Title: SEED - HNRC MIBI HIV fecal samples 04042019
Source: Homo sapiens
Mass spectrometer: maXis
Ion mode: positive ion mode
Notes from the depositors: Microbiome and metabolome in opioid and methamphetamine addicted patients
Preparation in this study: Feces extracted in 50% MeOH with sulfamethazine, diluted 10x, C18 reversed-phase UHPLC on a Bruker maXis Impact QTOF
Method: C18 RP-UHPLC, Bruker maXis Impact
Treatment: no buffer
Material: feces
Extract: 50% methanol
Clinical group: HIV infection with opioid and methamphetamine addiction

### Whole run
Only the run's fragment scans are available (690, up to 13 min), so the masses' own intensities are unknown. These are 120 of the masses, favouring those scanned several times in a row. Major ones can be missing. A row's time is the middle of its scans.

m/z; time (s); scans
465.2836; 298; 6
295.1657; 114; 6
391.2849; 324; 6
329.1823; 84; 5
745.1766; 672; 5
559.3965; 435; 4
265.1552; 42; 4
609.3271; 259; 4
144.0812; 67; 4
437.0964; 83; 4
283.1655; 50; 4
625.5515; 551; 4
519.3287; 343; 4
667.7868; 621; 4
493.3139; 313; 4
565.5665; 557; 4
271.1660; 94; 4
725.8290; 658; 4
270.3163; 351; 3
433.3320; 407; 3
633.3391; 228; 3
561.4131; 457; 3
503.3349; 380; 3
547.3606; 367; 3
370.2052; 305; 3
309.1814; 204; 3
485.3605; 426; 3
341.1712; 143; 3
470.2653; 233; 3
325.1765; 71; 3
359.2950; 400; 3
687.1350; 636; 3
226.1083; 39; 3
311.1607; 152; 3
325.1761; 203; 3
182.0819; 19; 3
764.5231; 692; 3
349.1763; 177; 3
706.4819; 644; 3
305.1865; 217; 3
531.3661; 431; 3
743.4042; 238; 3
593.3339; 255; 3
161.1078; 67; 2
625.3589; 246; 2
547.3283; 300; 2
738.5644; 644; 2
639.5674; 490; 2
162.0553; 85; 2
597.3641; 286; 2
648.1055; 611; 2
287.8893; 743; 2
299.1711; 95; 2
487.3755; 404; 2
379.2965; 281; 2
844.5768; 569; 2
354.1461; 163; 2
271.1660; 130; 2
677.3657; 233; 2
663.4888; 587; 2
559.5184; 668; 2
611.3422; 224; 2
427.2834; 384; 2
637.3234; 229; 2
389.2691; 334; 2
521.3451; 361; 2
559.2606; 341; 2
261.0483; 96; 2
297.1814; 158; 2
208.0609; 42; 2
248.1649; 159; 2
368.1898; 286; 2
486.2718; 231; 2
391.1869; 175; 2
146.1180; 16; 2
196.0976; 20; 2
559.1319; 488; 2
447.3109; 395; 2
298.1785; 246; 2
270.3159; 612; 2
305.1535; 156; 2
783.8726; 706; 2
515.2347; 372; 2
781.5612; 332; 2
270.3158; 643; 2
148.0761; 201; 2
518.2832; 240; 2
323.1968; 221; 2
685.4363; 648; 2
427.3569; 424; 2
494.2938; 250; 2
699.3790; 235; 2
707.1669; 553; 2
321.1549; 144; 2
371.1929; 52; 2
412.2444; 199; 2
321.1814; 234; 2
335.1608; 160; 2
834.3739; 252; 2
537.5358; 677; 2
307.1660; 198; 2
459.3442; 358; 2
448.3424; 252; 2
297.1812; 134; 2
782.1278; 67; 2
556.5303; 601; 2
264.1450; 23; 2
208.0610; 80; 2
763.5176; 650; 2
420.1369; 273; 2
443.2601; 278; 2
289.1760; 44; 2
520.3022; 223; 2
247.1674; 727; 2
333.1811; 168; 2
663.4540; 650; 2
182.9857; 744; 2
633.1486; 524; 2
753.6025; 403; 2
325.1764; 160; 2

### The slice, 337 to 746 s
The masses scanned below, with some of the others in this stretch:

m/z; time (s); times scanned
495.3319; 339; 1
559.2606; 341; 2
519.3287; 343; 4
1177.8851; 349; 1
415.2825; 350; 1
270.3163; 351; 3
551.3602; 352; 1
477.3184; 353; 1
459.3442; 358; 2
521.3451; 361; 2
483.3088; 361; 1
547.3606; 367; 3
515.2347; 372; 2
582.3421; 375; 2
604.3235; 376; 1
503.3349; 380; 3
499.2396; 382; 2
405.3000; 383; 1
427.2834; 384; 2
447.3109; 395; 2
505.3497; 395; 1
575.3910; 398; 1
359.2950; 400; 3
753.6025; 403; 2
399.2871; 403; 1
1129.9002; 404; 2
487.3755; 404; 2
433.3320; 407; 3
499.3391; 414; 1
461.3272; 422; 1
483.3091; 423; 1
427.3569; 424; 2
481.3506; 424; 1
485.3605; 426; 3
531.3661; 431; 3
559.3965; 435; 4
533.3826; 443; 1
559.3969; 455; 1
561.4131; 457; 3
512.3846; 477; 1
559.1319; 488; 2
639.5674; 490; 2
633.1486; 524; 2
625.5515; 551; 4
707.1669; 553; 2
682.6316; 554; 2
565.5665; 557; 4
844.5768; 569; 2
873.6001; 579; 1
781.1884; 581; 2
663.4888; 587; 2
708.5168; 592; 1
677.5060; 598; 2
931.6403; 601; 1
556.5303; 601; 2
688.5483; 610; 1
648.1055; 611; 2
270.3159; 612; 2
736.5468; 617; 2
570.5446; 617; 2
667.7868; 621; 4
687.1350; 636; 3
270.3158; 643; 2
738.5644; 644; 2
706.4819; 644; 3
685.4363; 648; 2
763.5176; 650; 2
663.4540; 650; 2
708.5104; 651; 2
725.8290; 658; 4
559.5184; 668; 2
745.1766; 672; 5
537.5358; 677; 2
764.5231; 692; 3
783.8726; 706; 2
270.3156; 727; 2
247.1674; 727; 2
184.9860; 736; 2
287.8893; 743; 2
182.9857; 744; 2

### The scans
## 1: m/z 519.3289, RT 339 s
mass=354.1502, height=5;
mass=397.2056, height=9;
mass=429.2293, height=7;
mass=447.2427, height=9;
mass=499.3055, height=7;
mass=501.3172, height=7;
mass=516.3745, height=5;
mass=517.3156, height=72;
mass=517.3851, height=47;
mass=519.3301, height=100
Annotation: Losses from the precursor: H2O to 501.3172. Tentative composition C28H48NaO7+.

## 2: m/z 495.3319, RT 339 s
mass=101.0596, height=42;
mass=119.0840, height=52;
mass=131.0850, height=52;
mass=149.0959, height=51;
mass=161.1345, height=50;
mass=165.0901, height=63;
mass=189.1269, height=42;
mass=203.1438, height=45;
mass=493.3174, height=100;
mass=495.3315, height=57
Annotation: Assigned ions: 203.1438 C14H19O+, 189.1269 C13H17O+, 149.0959 C10H13O+, 131.0850 C10H11+. The ion is C28H47O7+.

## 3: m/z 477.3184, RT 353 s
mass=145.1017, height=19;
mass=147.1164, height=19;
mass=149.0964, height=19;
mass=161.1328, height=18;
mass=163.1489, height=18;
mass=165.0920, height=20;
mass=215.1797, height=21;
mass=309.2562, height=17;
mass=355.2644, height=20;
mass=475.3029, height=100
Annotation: Low-mass fragments fit 165.0920 C10H13O2+, 161.1328 C12H17+, 149.0964 C10H13O+, 147.1164 C11H15+, 145.1017 C11H13+.

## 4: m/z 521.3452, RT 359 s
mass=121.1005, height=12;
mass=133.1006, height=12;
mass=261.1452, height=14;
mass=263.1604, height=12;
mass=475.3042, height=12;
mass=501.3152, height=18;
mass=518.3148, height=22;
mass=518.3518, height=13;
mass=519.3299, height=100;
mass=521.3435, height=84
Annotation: Losses from the precursor: C2H6O to 475.3042.

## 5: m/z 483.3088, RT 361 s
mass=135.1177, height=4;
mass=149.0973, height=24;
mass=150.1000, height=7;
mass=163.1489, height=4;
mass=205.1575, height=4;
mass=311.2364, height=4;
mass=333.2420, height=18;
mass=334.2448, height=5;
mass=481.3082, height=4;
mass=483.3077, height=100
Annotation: Tentative composition C28H44NaO5+. Another ion of the same compound would help confirm this. Confidence 0.85.

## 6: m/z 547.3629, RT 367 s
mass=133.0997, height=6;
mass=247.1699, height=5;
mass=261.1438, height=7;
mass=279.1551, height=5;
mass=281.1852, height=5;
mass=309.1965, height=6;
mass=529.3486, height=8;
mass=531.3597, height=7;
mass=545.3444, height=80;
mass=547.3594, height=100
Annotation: Tentative composition C30H52NaO7+. This scan alone may not settle the call.

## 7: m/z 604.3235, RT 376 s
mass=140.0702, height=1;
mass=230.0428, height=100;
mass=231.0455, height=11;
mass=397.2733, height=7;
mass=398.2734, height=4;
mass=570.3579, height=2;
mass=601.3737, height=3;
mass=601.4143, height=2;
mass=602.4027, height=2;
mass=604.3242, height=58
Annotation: Tentative formulas, best first: C29H51NO10P+ 0.11.

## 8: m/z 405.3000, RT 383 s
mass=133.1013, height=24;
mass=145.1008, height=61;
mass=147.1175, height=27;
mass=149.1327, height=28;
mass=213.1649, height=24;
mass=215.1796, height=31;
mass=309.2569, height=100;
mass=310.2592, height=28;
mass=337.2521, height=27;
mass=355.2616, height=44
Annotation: Assigned ions: 309.2569 C23H33+, 215.1796 C16H23+, 149.1327 C11H17+, 145.1008 C11H13+. [M+H]+ of C25H40O4; best candidate, uncertain: methyl (3alpha)-3-hydroxy-12-oxocholan-24-oate, COC(=O)CCC(C)C1CCC2C3CCC4CC(O)CCC4(C)C3CC(=O)C12C. Confidence 0.51. Class: Steroids and steroid derivatives.
Chance of each structure for C25H40O4 [M+H]+: methyl (3alpha)-3-hydroxy-12-oxocholan-24-oate, COC(=O)CCC(C)C1CCC2C3CCC4CC(O)CCC4(C)C3CC(=O)C12C (0.51) | COC1CCC2(C)C(CCC3C2CC(=O)C2(C)C(C(C)CCC(=O)O)CCC32)C1 (0.09) | COC(=O)CCC(C)C1CCC2C3CCC4CCCCC4(C)C3C(O)C(=O)C12C (0.08) | COC(=O)CCC(C)C1CCC2C3C(=O)CC4CC(O)CCC4(C)C3CCC12C (0.04) | not listed (0.28)

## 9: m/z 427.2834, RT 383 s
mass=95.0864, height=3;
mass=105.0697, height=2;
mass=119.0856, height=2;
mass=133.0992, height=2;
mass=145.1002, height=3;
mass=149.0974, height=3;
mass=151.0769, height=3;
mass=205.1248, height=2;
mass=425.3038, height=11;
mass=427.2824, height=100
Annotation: Elutes with scan 8, and the two masses fit one molecule, C25H40O4, as [M+H]+ there and [M+Na]+ here. The ion is then C25H40NaO4+.

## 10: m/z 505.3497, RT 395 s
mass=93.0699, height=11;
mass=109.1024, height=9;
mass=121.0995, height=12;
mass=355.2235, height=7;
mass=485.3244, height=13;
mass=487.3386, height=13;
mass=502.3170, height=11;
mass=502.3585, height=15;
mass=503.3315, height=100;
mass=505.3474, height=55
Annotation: Losses from the precursor: H2O to 487.3386. Low-mass fragments fit 93.0699 C7H9+.

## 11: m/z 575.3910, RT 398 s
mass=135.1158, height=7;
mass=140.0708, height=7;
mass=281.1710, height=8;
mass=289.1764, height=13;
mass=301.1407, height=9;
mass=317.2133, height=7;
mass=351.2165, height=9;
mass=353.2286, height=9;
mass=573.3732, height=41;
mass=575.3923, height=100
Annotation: Low-mass fragments fit 140.0708 C7H10NO2+.

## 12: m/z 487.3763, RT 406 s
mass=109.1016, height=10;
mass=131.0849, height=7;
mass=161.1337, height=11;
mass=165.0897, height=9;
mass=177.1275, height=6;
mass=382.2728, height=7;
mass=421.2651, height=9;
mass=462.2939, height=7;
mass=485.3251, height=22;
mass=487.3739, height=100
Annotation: Low-mass fragments fit 109.1016 C8H13+.

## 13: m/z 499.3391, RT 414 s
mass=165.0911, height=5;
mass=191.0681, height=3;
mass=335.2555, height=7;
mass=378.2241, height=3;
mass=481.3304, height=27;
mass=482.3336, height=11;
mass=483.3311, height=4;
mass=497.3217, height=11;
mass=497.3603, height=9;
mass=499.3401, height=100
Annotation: Losses from the precursor: H2O to 481.3304. Fragment formulas: 481.3304 C29H46NaO4+, 335.2555 C19H36NaO3+, 191.0681 C9H12NaO3+, 165.0911 C10H13O2+. Tentative composition C29H48NaO5+. Confidence 0.56.

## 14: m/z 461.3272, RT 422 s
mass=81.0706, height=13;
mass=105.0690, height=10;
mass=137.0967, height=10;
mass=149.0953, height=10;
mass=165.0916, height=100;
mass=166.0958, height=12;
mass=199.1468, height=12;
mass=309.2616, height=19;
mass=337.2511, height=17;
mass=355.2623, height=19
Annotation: Peaks explained: 355.2623 C24H35O2+, 165.0916 C10H13O2+, 137.0967 C9H13O+, 81.0706 C6H9+. The ion is C28H45O5+. Confidence 0.95.

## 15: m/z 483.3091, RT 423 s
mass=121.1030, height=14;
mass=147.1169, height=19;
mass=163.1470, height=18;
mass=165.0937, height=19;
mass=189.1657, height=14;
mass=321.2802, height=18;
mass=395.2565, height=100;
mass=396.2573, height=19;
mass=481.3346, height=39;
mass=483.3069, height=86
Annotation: The ion is C28H44NaO5+. Another ion of the same compound would help confirm this. Confidence 0.94.

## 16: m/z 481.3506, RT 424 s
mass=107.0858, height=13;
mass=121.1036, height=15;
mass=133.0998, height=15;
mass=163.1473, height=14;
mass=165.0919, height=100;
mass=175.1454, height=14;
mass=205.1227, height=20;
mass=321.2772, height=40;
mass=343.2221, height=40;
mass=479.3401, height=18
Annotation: Low-mass fragments fit 165.0919 C10H13O2+, 107.0858 C8H11+.

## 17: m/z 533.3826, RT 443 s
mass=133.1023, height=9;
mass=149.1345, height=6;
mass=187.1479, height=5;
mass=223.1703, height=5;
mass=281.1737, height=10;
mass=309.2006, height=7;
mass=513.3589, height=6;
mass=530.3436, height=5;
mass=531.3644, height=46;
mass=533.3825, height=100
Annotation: Tentative composition C30H54NaO6+. This scan alone may not settle the call.

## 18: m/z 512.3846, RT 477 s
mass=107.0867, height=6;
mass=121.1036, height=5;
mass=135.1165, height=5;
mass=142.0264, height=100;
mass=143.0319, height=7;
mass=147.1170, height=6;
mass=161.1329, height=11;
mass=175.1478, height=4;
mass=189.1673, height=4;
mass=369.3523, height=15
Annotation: Fragment formulas: 369.3523 C27H45+, 161.1329 C12H17+, 147.1170 C11H15+, 142.0264 C2H9NO4P+. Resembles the [M+H]+ spectrum of a known compound (CC(C)CCCC(C)C1CCC2C3CC=C4CC(OP(=O)(O)OCCN)CCC4(C)C3CCC12C, m/z 510.3707); the precursor differs by +H2. 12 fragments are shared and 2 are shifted. Likely C29H54NO4P, observed as [M+H]+. The scaffold is a hypothesis.

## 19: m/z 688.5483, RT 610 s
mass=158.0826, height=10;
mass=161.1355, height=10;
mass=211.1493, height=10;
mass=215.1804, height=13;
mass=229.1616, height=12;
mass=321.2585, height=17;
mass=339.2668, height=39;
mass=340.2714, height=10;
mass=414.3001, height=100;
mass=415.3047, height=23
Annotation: Fragments: 414.3001 C26H40NO3+, 321.2585 C24H33+, 215.1804 C16H23+. Ion C42H74NO6+, likely [M+H]+ of C42H73NO6; structure open. Confidence 0.94. Class: Steroids and steroid derivatives.
Chance of each structure for C42H73NO6 [M+H]+: CCCCCCCCCCCCCCCC(=O)OC1CCC2(C)C(CCC3C2CC(O)C2(C)C(C(C)CCC(=O)NCC(=O)O)CCC32)C1 (0.45) | not listed (0.55)

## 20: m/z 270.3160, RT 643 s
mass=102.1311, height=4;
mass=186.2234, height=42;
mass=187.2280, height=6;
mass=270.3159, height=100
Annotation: The ion is C18H40N+. This scan alone may not settle the call.

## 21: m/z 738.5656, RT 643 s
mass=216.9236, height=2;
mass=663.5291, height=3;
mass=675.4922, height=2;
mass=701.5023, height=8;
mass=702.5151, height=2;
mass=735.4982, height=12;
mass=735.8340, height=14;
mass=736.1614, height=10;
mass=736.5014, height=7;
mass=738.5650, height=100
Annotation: Tentative composition C44H77NNaO6+. Another ion of the same compound would help confirm this.

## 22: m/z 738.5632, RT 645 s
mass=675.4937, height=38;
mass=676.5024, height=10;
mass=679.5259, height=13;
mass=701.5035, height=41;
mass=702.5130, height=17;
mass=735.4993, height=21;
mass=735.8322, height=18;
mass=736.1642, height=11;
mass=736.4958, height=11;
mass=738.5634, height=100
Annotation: Tentative composition C44H77NNaO6+. Another ion of the same compound would help confirm this.

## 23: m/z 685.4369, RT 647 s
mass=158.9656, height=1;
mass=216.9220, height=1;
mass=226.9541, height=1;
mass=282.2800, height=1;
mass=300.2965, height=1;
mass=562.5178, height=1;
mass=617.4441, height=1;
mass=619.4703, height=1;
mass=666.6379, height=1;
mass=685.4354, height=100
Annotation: The ion is C42H63NaO4P+. Another ion of the same compound would help confirm this.

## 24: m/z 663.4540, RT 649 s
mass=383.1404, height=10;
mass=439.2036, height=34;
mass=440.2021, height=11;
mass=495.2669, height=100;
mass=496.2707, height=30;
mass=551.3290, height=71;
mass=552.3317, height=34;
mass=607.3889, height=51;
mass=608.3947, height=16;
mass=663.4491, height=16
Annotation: Level 2: Tris(2,4-di-tert-butylphenyl)phosphate | C42H63O4P | [M+H]+ | c1(C(C)(C)C)cc(C(C)(C)C)ccc1OP(=O)(Oc1ccc(C(C)(C)C)cc1C(C)(C)C)Oc1ccc(C(C)(C)C)cc1C(C)(C)C No standard was run, so an isomer is possible. (Organic acids and derivatives / Organic phosphoric acids and derivatives)

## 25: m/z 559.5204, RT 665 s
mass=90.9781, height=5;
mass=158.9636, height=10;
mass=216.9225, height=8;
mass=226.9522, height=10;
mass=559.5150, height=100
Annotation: Reads as inorganic or metal-containing ion. Confidence 0.80.

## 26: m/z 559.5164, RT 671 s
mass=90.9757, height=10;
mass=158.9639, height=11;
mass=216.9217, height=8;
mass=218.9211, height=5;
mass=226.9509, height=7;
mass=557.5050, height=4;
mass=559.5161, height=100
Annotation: The ion is C34H68N2NaO2+. Another ion of the same compound would help confirm this.

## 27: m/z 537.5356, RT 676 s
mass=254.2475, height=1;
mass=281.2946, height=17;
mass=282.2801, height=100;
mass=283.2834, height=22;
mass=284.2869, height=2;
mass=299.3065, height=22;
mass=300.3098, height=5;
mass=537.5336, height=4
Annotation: Assigned product ions: 299.3065 C18H39N2O+, 282.2801 C18H36NO+. Tentatively N-[2-(hexadecanoylamino)ethyl]hexadecanamide, CCCCCCCCCCCCCCCC(=O)NCCNC(=O)CCCCCCCCCCCCCCC or a related isomer (C34H68N2O2, [M+H]+). Confidence 0.68. Class: Fatty Acyls.

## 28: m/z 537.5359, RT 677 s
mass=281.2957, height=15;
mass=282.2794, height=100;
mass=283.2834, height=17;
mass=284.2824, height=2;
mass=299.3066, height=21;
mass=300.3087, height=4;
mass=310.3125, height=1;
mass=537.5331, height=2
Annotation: Assigned product ions: 299.3066 C18H39N2O+, 282.2794 C18H36NO+, 281.2957 C18H37N2+. Tentatively N-[2-(hexadecanoylamino)ethyl]hexadecanamide, CCCCCCCCCCCCCCCC(=O)NCCNC(=O)CCCCCCCCCCCCCCC or a related isomer (C34H68N2O2, [M+H]+). Confidence 0.68. Class: Fatty Acyls.

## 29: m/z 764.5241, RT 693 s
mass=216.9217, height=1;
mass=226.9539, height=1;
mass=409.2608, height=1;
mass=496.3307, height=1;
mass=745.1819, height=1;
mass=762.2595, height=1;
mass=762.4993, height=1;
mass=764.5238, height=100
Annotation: Tentative composition C43H75NO8P+.

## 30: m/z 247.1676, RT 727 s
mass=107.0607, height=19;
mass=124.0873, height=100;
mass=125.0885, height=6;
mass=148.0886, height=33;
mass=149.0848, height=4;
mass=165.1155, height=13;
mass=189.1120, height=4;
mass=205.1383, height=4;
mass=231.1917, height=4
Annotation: Tentative composition C12H19N6+. Another ion of the same compound would help confirm this. Confidence 0.75.

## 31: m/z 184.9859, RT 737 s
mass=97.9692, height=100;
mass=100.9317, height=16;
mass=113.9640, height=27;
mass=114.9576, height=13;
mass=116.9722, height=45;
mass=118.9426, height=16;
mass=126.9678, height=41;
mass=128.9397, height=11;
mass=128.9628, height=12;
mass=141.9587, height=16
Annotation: Reads as inorganic or metal-containing ion. Confidence 0.80.

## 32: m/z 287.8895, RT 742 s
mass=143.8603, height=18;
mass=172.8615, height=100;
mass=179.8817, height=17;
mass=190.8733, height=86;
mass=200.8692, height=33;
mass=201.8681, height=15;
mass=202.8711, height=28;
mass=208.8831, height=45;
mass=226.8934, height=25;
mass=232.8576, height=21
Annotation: Reads as inorganic or metal-containing ion. Confidence 0.80.

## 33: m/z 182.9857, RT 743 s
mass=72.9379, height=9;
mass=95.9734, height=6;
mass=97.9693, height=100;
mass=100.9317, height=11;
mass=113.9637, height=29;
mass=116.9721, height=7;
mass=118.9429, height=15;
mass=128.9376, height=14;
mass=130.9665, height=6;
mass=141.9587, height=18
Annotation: Reads as inorganic or metal-containing ion. Confidence 0.80.

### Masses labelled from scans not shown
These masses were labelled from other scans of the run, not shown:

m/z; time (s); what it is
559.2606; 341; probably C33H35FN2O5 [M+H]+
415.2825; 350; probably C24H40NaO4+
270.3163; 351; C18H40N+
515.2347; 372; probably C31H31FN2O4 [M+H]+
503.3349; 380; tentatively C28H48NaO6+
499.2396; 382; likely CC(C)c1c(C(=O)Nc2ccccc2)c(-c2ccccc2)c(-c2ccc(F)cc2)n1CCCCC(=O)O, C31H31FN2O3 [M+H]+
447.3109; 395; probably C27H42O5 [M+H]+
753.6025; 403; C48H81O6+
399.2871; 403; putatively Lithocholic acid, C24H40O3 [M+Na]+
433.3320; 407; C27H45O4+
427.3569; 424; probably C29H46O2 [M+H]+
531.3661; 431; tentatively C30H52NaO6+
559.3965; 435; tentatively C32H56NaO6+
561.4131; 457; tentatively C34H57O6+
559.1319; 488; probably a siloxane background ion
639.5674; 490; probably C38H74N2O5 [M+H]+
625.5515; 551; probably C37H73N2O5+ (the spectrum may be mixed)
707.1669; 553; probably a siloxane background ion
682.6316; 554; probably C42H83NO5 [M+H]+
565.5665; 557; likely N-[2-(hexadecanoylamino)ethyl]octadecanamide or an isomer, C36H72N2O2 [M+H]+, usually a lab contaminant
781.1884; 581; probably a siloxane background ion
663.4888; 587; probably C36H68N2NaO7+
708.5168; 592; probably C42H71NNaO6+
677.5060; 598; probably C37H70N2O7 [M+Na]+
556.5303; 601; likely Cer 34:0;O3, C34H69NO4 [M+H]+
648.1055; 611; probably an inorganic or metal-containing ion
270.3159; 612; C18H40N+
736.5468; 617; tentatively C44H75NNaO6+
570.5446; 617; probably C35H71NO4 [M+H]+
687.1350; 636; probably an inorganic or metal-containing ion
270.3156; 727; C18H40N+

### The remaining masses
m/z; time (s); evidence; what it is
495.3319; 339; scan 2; probably C28H47O7+
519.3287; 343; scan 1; tentatively C28H48NaO7+
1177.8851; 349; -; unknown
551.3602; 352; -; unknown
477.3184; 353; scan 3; unknown
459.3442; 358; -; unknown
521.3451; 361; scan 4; unknown
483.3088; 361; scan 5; tentatively C28H44NaO5+
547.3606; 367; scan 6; tentatively C30H52NaO7+
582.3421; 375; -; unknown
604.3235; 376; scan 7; unknown
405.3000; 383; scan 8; tentatively methyl (3alpha)-3-hydroxy-12-oxocholan-24-oate, C25H40O4 [M+H]+
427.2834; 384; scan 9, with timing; probably [M+Na]+ of the molecule that gives 405.3000 (C25H40O4)
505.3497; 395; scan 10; unknown
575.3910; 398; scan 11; unknown
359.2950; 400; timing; probably [M+H-H2O]+ of the molecule that gives 399.2871 (putatively Lithocholic acid)
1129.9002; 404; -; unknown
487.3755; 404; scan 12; unknown
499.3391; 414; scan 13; tentatively C29H48NaO5+
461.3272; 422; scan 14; C28H45O5+
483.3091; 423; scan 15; probably C28H44NaO5+
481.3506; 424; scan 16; unknown
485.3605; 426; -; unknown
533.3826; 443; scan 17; tentatively C30H54NaO6+
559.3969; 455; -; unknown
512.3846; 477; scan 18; probably C29H54NO4P [M+H]+
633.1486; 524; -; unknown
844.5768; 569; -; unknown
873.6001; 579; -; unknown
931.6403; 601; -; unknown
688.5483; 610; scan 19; probably C42H73NO6 [M+H]+
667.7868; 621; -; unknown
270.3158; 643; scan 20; probably C18H40N+
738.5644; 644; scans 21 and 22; tentatively C44H77NNaO6+
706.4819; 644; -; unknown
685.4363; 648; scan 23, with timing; probably [M+Na]+ of the molecule that gives 663.4540 (putatively Tris(2,4-di-tert-butylphenyl)phosphate), usually a lab contaminant
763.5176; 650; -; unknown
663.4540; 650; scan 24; putatively Tris(2,4-di-tert-butylphenyl)phosphate, C42H63O4P [M+H]+, usually a lab contaminant
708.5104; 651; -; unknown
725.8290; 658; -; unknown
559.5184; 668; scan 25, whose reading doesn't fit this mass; unknown
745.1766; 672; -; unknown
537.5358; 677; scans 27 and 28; tentatively N-[2-(hexadecanoylamino)ethyl]hexadecanamide or an isomer, C34H68N2O2 [M+H]+, usually a lab contaminant
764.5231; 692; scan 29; tentatively C43H75NO8P+
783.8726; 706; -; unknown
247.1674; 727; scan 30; tentatively C12H19N6+
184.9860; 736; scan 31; probably an inorganic or metal-containing ion
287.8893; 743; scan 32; probably an inorganic or metal-containing ion
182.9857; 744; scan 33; probably an inorganic or metal-containing ion

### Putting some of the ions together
- At 383 s, 2 masses probably come from one molecule, tentatively methyl (3alpha)-3-hydroxy-12-oxocholan-24-oate (C25H40O4): 405.3000 [M+H]+ and 427.2834 [M+Na]+.
- At 403 s, 2 masses probably come from one molecule, putatively Lithocholic acid (C24H40O3): 399.2871 [M+Na]+ and 359.2950 [M+H-H2O]+.
- At 650 s, 2 masses probably come from one molecule, putatively Tris(2,4-di-tert-butylphenyl)phosphate (C42H63O4P), usually a lab contaminant: 663.4540 [M+H]+ and 685.4363 [M+Na]+.